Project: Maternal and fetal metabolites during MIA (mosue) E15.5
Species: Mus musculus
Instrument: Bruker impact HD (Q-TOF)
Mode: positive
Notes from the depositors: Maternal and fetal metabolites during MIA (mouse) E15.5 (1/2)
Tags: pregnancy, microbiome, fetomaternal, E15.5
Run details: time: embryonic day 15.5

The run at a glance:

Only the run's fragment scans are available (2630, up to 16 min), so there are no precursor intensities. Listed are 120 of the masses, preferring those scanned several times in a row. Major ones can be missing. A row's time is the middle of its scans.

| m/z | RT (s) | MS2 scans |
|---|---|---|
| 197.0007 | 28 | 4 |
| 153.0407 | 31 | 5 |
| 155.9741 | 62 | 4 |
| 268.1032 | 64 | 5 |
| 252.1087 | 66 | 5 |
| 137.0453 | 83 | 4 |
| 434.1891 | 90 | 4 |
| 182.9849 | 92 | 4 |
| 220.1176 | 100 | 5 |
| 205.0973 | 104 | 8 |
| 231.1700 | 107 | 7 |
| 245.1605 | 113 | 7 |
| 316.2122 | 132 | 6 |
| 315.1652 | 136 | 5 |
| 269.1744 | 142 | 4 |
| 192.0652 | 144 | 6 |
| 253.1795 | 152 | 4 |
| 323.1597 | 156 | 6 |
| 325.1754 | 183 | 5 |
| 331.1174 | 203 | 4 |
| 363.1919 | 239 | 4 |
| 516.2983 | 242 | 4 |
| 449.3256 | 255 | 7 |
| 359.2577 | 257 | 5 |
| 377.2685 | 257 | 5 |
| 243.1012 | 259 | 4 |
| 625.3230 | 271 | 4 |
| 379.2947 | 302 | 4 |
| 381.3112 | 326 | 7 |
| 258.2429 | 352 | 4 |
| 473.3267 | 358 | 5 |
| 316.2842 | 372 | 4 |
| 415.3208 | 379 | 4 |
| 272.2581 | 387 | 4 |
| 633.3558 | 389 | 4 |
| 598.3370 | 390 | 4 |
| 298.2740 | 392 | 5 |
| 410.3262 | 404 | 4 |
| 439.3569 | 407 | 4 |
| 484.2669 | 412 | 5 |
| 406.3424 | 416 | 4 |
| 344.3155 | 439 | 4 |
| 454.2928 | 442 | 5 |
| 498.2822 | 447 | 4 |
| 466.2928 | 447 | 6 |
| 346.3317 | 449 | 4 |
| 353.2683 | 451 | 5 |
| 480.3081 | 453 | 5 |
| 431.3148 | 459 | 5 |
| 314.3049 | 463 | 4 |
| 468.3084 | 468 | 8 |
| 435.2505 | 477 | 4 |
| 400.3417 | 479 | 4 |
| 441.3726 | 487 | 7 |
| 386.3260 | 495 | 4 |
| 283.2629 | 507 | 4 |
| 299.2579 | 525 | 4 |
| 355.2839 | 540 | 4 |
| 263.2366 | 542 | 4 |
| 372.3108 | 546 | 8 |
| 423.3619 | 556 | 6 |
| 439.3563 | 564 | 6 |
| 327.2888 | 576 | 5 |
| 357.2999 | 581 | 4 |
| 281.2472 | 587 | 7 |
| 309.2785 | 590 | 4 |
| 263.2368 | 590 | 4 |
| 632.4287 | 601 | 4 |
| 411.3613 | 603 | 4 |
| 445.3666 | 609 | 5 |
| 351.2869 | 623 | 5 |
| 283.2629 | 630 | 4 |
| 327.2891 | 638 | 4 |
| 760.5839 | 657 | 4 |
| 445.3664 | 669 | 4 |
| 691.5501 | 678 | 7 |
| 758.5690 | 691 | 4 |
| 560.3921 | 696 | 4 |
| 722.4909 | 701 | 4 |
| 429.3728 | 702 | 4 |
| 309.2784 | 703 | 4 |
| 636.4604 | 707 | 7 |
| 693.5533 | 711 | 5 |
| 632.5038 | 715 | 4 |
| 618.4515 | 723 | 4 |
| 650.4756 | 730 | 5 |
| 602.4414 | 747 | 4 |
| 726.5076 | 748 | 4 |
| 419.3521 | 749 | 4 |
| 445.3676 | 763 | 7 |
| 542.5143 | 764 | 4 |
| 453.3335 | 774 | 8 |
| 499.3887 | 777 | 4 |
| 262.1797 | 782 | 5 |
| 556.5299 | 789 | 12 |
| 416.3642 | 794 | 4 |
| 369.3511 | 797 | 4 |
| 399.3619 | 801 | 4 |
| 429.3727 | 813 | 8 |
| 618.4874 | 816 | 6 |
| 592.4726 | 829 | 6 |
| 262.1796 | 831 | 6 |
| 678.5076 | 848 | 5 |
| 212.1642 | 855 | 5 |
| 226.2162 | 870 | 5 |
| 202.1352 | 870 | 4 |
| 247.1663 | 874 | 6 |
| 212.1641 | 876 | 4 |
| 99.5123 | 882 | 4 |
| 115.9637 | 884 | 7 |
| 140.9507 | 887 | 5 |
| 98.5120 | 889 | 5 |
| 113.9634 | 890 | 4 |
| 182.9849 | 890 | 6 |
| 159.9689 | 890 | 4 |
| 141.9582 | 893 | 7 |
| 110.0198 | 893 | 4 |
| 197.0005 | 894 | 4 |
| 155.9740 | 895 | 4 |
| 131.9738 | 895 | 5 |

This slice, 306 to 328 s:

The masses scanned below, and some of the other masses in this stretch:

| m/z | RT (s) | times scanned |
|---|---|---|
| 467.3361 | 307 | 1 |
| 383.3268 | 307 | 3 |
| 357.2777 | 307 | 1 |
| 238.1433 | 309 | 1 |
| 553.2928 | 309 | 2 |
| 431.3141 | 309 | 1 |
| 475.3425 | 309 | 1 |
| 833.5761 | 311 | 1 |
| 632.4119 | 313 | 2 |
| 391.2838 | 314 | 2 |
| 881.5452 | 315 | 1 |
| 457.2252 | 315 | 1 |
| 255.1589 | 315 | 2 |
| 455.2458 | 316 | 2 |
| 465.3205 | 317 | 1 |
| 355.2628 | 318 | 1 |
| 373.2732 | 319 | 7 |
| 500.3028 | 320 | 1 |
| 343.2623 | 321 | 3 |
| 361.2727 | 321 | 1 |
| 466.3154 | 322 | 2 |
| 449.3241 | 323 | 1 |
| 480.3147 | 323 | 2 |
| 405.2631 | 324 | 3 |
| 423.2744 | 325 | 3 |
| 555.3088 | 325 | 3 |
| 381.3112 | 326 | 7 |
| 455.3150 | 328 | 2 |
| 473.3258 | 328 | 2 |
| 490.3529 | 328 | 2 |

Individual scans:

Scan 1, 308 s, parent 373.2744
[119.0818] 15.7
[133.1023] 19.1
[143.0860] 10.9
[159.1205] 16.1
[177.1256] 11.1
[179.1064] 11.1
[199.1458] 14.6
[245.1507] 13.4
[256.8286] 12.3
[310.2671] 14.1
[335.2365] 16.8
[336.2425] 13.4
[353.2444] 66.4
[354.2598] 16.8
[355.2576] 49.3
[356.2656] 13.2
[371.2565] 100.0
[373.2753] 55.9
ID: Tentative composition C24H37O3+. Another ion of the same compound would help confirm this.

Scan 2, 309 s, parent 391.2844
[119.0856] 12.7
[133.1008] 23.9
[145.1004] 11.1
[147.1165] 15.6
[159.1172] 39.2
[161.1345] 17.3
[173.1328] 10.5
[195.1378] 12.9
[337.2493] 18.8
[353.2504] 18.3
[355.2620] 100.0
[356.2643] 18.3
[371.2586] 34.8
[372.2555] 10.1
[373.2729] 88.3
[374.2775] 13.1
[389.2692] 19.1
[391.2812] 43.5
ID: Losses from the precursor: H2O to 373.2729, 2 H2O to 355.2620. The ion is C24H39O4+. Class: Steroids and steroid derivatives.
Ranked candidates:
3beta-Hydroxy-11-oxo-5beta-cholan-24-oic Acid, CC(CCC(=O)O)C1CCC2C3CCC4CC(O)CCC4(C)C3C(=O)CC12C as [M+H]+ 0.06
cholic acid, CC(CCC(=O)O)C1CCC2C3C(O)CC4CC(O)CCC4(C)C3CC(O)C12C as [M+H-H2O]+ 0.04
3a,7k-chenodeoxy-cholic-acid, CC(CCC(=O)O)C1CCC2C3C(=O)CC4CC(O)CCC4(C)C3CCC12C as [M+H]+ 0.04
other 0.86

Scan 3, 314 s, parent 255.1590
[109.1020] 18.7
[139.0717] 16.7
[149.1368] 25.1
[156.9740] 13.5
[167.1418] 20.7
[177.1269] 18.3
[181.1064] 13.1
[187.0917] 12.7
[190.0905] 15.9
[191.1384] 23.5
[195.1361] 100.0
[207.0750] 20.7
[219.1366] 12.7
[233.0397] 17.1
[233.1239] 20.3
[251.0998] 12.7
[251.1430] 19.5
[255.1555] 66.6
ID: Losses from the precursor: 2 H2O to 219.1366, C6H10O4 to 109.1020.

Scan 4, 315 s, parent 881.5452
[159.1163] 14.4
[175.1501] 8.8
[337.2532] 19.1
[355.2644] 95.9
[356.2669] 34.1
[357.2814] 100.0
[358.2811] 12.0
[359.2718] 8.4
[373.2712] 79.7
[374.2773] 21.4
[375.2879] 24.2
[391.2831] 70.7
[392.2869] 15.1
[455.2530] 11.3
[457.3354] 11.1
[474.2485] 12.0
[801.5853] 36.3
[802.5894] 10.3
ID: Low-mass fragments fit 159.1163 C12H15+.

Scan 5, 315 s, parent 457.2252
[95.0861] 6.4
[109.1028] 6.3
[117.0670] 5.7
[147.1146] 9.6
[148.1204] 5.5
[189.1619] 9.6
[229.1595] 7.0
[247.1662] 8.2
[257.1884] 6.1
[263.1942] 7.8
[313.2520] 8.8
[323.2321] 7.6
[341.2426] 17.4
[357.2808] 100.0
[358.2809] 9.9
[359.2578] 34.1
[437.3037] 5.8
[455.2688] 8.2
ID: Tentative composition C23H37O7S+. Much of the strong signal is not assigned to this ion.

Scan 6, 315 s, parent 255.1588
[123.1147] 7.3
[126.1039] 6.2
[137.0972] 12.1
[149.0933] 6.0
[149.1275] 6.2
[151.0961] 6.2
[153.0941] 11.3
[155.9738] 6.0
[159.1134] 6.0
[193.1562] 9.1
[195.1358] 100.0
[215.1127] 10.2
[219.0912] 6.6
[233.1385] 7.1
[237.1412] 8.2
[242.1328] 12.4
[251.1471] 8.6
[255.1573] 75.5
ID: Low-mass fragments fit 151.0961 C6H15O4+.

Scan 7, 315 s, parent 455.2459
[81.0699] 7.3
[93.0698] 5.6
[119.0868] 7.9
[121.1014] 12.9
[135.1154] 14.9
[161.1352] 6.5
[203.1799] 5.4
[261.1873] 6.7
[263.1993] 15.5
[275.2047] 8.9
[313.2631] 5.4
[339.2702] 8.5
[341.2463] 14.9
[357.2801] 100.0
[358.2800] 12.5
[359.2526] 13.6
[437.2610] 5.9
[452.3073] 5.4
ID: Ion C24H39O6S+, likely [M+H]+ of C24H38O6S; structure open.

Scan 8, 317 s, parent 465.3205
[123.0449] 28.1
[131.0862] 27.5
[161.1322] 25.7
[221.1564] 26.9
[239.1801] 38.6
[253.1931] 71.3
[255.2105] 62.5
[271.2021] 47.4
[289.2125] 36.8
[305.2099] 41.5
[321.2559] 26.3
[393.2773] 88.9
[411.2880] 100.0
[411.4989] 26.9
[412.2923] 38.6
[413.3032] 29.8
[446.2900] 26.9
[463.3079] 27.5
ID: Losses from the precursor: 3 H2O to 411.2880. Peaks explained: 411.2880 C27H39O3+, 393.2773 C27H37O2+, 255.2105 C19H27+. Tentative composition C27H45O6+.

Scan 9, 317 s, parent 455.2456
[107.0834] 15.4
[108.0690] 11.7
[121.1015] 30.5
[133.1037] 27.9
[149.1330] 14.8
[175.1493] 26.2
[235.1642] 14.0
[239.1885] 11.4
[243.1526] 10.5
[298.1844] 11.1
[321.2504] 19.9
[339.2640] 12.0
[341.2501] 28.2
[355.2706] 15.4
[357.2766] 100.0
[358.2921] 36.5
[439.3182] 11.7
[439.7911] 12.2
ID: Peaks explained: 341.2501 C20H37O2S+, 149.1330 C11H17+, 133.1037 C7H17S+, 121.1015 C9H13+. Ion C24H39O6S+, likely [M+H]+ of C24H38O6S; structure open.

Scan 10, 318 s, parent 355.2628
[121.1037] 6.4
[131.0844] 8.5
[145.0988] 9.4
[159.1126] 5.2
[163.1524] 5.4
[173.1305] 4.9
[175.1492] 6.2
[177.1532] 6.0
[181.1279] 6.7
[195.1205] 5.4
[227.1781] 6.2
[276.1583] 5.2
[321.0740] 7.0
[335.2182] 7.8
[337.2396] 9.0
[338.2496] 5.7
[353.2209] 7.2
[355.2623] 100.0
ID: Tentative composition C24H35O2+.

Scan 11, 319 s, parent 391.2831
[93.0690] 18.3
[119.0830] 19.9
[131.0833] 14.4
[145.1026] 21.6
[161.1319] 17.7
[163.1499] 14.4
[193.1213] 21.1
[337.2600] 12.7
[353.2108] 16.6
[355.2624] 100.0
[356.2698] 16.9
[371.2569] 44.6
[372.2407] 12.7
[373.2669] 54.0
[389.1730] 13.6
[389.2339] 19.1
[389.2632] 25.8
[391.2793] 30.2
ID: Losses from the precursor: 2 H2O to 355.2624. Assigned ions: 355.2624 C24H35O2+, 193.1213 C12H17O2+, 93.0690 C7H9+. The ion is C24H39O4+.

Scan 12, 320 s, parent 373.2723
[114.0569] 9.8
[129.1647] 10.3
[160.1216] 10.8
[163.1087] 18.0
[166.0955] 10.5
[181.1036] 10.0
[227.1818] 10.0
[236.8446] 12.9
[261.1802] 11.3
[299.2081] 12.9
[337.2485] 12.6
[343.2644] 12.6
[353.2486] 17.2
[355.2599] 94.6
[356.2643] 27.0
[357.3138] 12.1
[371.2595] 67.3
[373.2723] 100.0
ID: The ion is C24H37O3+. This scan alone may not settle the call.

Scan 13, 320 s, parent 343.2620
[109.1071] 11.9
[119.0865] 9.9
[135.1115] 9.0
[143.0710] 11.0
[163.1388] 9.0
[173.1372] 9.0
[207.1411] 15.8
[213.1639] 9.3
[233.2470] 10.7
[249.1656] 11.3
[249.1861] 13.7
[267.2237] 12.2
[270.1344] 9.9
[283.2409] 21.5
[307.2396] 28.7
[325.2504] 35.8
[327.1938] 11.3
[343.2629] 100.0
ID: Losses from the precursor: H2O to 325.2504, 2 H2O to 307.2396, C2H4O2 to 283.2409. Tentative composition C23H35O2+. This scan alone may not settle the call.

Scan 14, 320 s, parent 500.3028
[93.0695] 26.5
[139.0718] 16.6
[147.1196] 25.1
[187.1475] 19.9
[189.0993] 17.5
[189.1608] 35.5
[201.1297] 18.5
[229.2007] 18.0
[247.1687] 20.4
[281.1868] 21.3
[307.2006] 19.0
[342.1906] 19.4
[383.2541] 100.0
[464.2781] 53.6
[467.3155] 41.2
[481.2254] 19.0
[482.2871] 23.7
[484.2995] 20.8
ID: Tentative composition C26H46NO6S+.

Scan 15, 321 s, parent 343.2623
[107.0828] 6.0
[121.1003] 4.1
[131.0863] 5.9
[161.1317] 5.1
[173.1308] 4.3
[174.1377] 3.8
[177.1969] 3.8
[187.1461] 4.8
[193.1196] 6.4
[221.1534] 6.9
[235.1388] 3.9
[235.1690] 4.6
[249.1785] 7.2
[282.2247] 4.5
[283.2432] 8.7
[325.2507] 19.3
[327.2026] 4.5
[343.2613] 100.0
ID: Losses from the precursor: H2O to 325.2507. Assigned product ions: 235.1690 C15H23O2+, 221.1534 C14H21O2+, 161.1317 C12H17+, 121.1003 C9H13+. Tentative composition C23H35O2+.

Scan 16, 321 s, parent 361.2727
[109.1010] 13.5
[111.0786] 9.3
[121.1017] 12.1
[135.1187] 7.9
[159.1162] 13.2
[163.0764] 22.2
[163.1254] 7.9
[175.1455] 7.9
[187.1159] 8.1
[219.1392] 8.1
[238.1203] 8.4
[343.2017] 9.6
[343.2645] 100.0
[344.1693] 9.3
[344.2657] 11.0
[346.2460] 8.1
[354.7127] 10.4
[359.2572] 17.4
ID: Assigned ions: 159.1162 C12H15+, 121.1017 C9H13+, 109.1010 C8H13+. Tentative composition C23H37O3+.

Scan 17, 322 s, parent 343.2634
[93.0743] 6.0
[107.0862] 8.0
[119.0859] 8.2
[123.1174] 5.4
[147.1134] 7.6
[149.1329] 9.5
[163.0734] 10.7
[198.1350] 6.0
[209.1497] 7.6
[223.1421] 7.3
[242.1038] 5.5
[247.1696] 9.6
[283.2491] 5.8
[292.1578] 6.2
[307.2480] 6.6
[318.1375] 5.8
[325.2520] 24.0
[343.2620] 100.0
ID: Losses from the precursor: H2O to 325.2520. Tentative composition C23H35O2+.

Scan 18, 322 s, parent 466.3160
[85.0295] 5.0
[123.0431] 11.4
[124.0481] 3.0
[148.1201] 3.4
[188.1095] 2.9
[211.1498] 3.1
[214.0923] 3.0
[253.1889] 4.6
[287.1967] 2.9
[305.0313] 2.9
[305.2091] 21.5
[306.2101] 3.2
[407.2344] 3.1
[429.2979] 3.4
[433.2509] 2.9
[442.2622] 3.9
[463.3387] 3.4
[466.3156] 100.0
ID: The ion is C26H44NO6+.

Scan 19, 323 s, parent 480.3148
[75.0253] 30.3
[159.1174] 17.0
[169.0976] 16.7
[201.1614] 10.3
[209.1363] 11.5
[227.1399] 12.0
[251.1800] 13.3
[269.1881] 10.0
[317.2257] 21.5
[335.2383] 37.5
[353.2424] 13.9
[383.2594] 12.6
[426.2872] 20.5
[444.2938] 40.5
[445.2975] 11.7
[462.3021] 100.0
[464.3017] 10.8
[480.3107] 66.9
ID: Losses from the precursor: 2 H2O to 444.2938. Peaks explained: 462.3021 C27H44NO3S+, 444.2938 C27H42NO2S+, 317.2257 C24H29+, 75.0253 C3H7S+. Tentative composition C27H46NO4S+.
Ranked candidates for C27H45NO4S [M+H]+:
CSCCNC(=O)CCC(C)C1CCC2C3C(=O)CC4CC(O)CCC4(C)C3CC(O)C12C 0.14
other 0.86

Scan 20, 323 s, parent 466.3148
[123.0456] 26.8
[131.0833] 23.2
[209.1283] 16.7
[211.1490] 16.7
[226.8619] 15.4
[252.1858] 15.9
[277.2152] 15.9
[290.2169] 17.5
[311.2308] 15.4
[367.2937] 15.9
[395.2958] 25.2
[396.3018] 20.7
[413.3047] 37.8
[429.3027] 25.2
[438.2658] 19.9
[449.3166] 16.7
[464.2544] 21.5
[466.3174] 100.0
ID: Tentative composition C26H44NO6+. This scan alone may not settle the call. Much of the strong signal is not assigned to this ion.

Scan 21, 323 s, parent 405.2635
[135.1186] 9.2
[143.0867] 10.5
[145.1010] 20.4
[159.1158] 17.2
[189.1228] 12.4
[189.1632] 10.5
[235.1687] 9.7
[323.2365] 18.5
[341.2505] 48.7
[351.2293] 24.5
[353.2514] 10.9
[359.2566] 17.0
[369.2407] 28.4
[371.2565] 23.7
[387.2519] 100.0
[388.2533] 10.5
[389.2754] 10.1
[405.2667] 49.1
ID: Losses from the precursor: H2O to 387.2519. Ion C24H37O5+, likely [M+H]+ of C24H36O5; structure open.
Ranked candidates for C24H36O5 [M+H]+:
2beta,3beta-Dihydroxy-6-oxo-5alpha-chol-7-en-24-oic acid, CC(CCC(=O)O)C1CCC2C3=CC(=O)C4CC(O)C(O)CC4(C)C3CCC21C 0.19
3alpha-Hydroxy-1,7-dioxo-5beta-cholan-24-oic Acid, CC(CCC(=O)O)C1CCC2C3C(=O)CC4CC(O)CC(=O)C4(C)C3CCC12C 0.07
other 0.74

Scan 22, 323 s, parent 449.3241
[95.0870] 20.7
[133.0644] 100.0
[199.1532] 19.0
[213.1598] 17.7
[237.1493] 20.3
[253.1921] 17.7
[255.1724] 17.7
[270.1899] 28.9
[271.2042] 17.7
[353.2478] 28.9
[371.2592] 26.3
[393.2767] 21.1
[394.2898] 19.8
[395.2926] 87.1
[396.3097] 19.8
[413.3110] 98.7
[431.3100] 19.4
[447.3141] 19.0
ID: Losses from the precursor: 3 H2O to 395.2926.

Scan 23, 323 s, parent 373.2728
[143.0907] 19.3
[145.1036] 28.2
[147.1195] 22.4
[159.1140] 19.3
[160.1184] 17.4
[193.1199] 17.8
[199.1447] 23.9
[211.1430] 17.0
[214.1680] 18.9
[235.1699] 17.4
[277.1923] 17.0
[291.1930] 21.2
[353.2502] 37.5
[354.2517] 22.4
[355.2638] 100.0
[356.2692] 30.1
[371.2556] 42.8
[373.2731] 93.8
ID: Tentative composition C24H37O3+. Much of the strong signal is not assigned to this ion.

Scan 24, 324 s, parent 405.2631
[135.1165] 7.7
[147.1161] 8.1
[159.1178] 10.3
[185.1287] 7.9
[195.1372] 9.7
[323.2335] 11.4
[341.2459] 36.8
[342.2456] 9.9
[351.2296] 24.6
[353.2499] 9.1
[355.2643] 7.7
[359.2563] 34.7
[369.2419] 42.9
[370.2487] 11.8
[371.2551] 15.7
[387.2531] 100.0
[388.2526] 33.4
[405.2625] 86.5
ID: Losses from the precursor: H2O to 387.2531, 2 H2O to 369.2419, CH2O2 to 359.2563, CH2O2 + H2O to 341.2459. Ion C24H37O5+, likely [M+H]+ of C24H36O5; structure open. Class: Steroids and steroid derivatives.
Ranked candidates for C24H36O5 [M+H]+:
7beta-hydroxy-3,12-dioxo-5beta-cholan-24-oate, CC(CCC(=O)O)C1CCC2C3C(O)CC4CC(=O)CCC4(C)C3CC(=O)C12C 0.19
3alpha-Hydroxy-1,7-dioxo-5beta-cholan-24-oic Acid, CC(CCC(=O)O)C1CCC2C3C(=O)CC4CC(O)CC(=O)C4(C)C3CCC12C 0.05
6,7-diketolithocholic acid, CC(CCC(=O)O)C1CCC2C3C(=O)C(=O)C4CC(O)CCC4(C)C3CCC12C 0.05
2beta,3beta-Dihydroxy-6-oxo-5alpha-chol-7-en-24-oic acid, CC(CCC(=O)O)C1CCC2C3=CC(=O)C4CC(O)C(O)CC4(C)C3CCC21C 0.03
other 0.68

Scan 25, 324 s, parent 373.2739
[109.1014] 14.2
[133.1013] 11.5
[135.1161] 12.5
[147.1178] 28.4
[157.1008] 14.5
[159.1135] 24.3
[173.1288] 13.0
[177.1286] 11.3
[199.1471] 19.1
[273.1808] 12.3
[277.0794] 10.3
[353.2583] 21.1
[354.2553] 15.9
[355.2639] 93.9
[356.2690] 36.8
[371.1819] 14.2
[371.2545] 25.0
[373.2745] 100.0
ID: Losses from the precursor: H2O to 355.2639. Fragment formulas: 355.2639 C24H35O2+, 199.1471 C15H19+, 157.1008 C12H13+. The ion is C24H37O3+.

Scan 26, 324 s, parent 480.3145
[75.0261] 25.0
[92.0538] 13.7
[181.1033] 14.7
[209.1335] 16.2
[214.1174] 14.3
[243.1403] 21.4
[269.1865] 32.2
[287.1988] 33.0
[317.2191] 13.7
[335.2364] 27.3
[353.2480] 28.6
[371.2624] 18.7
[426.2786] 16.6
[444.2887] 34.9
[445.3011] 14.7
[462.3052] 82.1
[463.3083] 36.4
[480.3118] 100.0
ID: Assigned product ions: 353.2480 C24H33O2+, 335.2364 C24H31O+, 243.1403 C13H23O2S+, 181.1033 C11H17S+, 75.0261 C3H7S+. Tentative composition C27H46NO4S+.

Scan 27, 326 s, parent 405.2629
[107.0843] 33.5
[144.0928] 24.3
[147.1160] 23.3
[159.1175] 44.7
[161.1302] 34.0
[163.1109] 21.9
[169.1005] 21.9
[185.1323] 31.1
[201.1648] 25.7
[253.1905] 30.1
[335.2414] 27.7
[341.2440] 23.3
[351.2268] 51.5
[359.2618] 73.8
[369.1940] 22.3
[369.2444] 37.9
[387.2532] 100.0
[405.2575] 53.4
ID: Low-mass fragments fit 169.1005 C13H13+, 147.1160 C11H15+.

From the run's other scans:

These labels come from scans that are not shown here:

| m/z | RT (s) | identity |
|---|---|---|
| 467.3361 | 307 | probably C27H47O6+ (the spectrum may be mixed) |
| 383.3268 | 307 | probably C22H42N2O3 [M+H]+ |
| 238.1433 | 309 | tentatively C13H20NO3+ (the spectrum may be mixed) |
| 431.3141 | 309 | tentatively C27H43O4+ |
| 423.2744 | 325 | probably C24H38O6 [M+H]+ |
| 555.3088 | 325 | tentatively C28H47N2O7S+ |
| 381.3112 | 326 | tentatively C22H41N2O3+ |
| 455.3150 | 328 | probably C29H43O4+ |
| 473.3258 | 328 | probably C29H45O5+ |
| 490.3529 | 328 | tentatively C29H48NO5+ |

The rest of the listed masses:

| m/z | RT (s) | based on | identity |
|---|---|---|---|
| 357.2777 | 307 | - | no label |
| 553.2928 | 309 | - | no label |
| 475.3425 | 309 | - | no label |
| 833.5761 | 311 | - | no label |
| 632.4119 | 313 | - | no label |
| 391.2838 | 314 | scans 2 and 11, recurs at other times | C24H39O4+ (perhaps background, or a peak's tail) |
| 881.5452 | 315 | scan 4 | no label |
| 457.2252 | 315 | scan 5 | tentatively C23H37O7S+ (the spectrum may be mixed) |
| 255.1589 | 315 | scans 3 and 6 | no label |
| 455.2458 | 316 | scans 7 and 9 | probably C24H38O6S [M+H]+ |
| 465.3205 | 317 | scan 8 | tentatively C27H45O6+ |
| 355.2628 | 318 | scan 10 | tentatively C24H35O2+ |
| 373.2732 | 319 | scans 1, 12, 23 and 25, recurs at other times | tentatively C24H37O3+ (perhaps background, or a peak's tail) |
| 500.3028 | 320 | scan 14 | tentatively C26H46NO6S+ |
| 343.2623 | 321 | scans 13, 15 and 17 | tentatively C23H35O2+ |
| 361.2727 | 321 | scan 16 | tentatively C23H37O3+ |
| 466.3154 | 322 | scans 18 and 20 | probably C26H44NO6+ |
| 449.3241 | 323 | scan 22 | no label |
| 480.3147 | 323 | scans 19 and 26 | tentatively C27H46NO4S+ |
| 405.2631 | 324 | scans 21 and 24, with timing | probably [M+H-H2O]+ of the molecule that gives 423.2744 (C24H38O6) |

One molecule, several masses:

- At 325 s, 2 masses probably come from one molecule, C24H38O6: 423.2744 [M+H]+ and 405.2631 [M+H-H2O]+.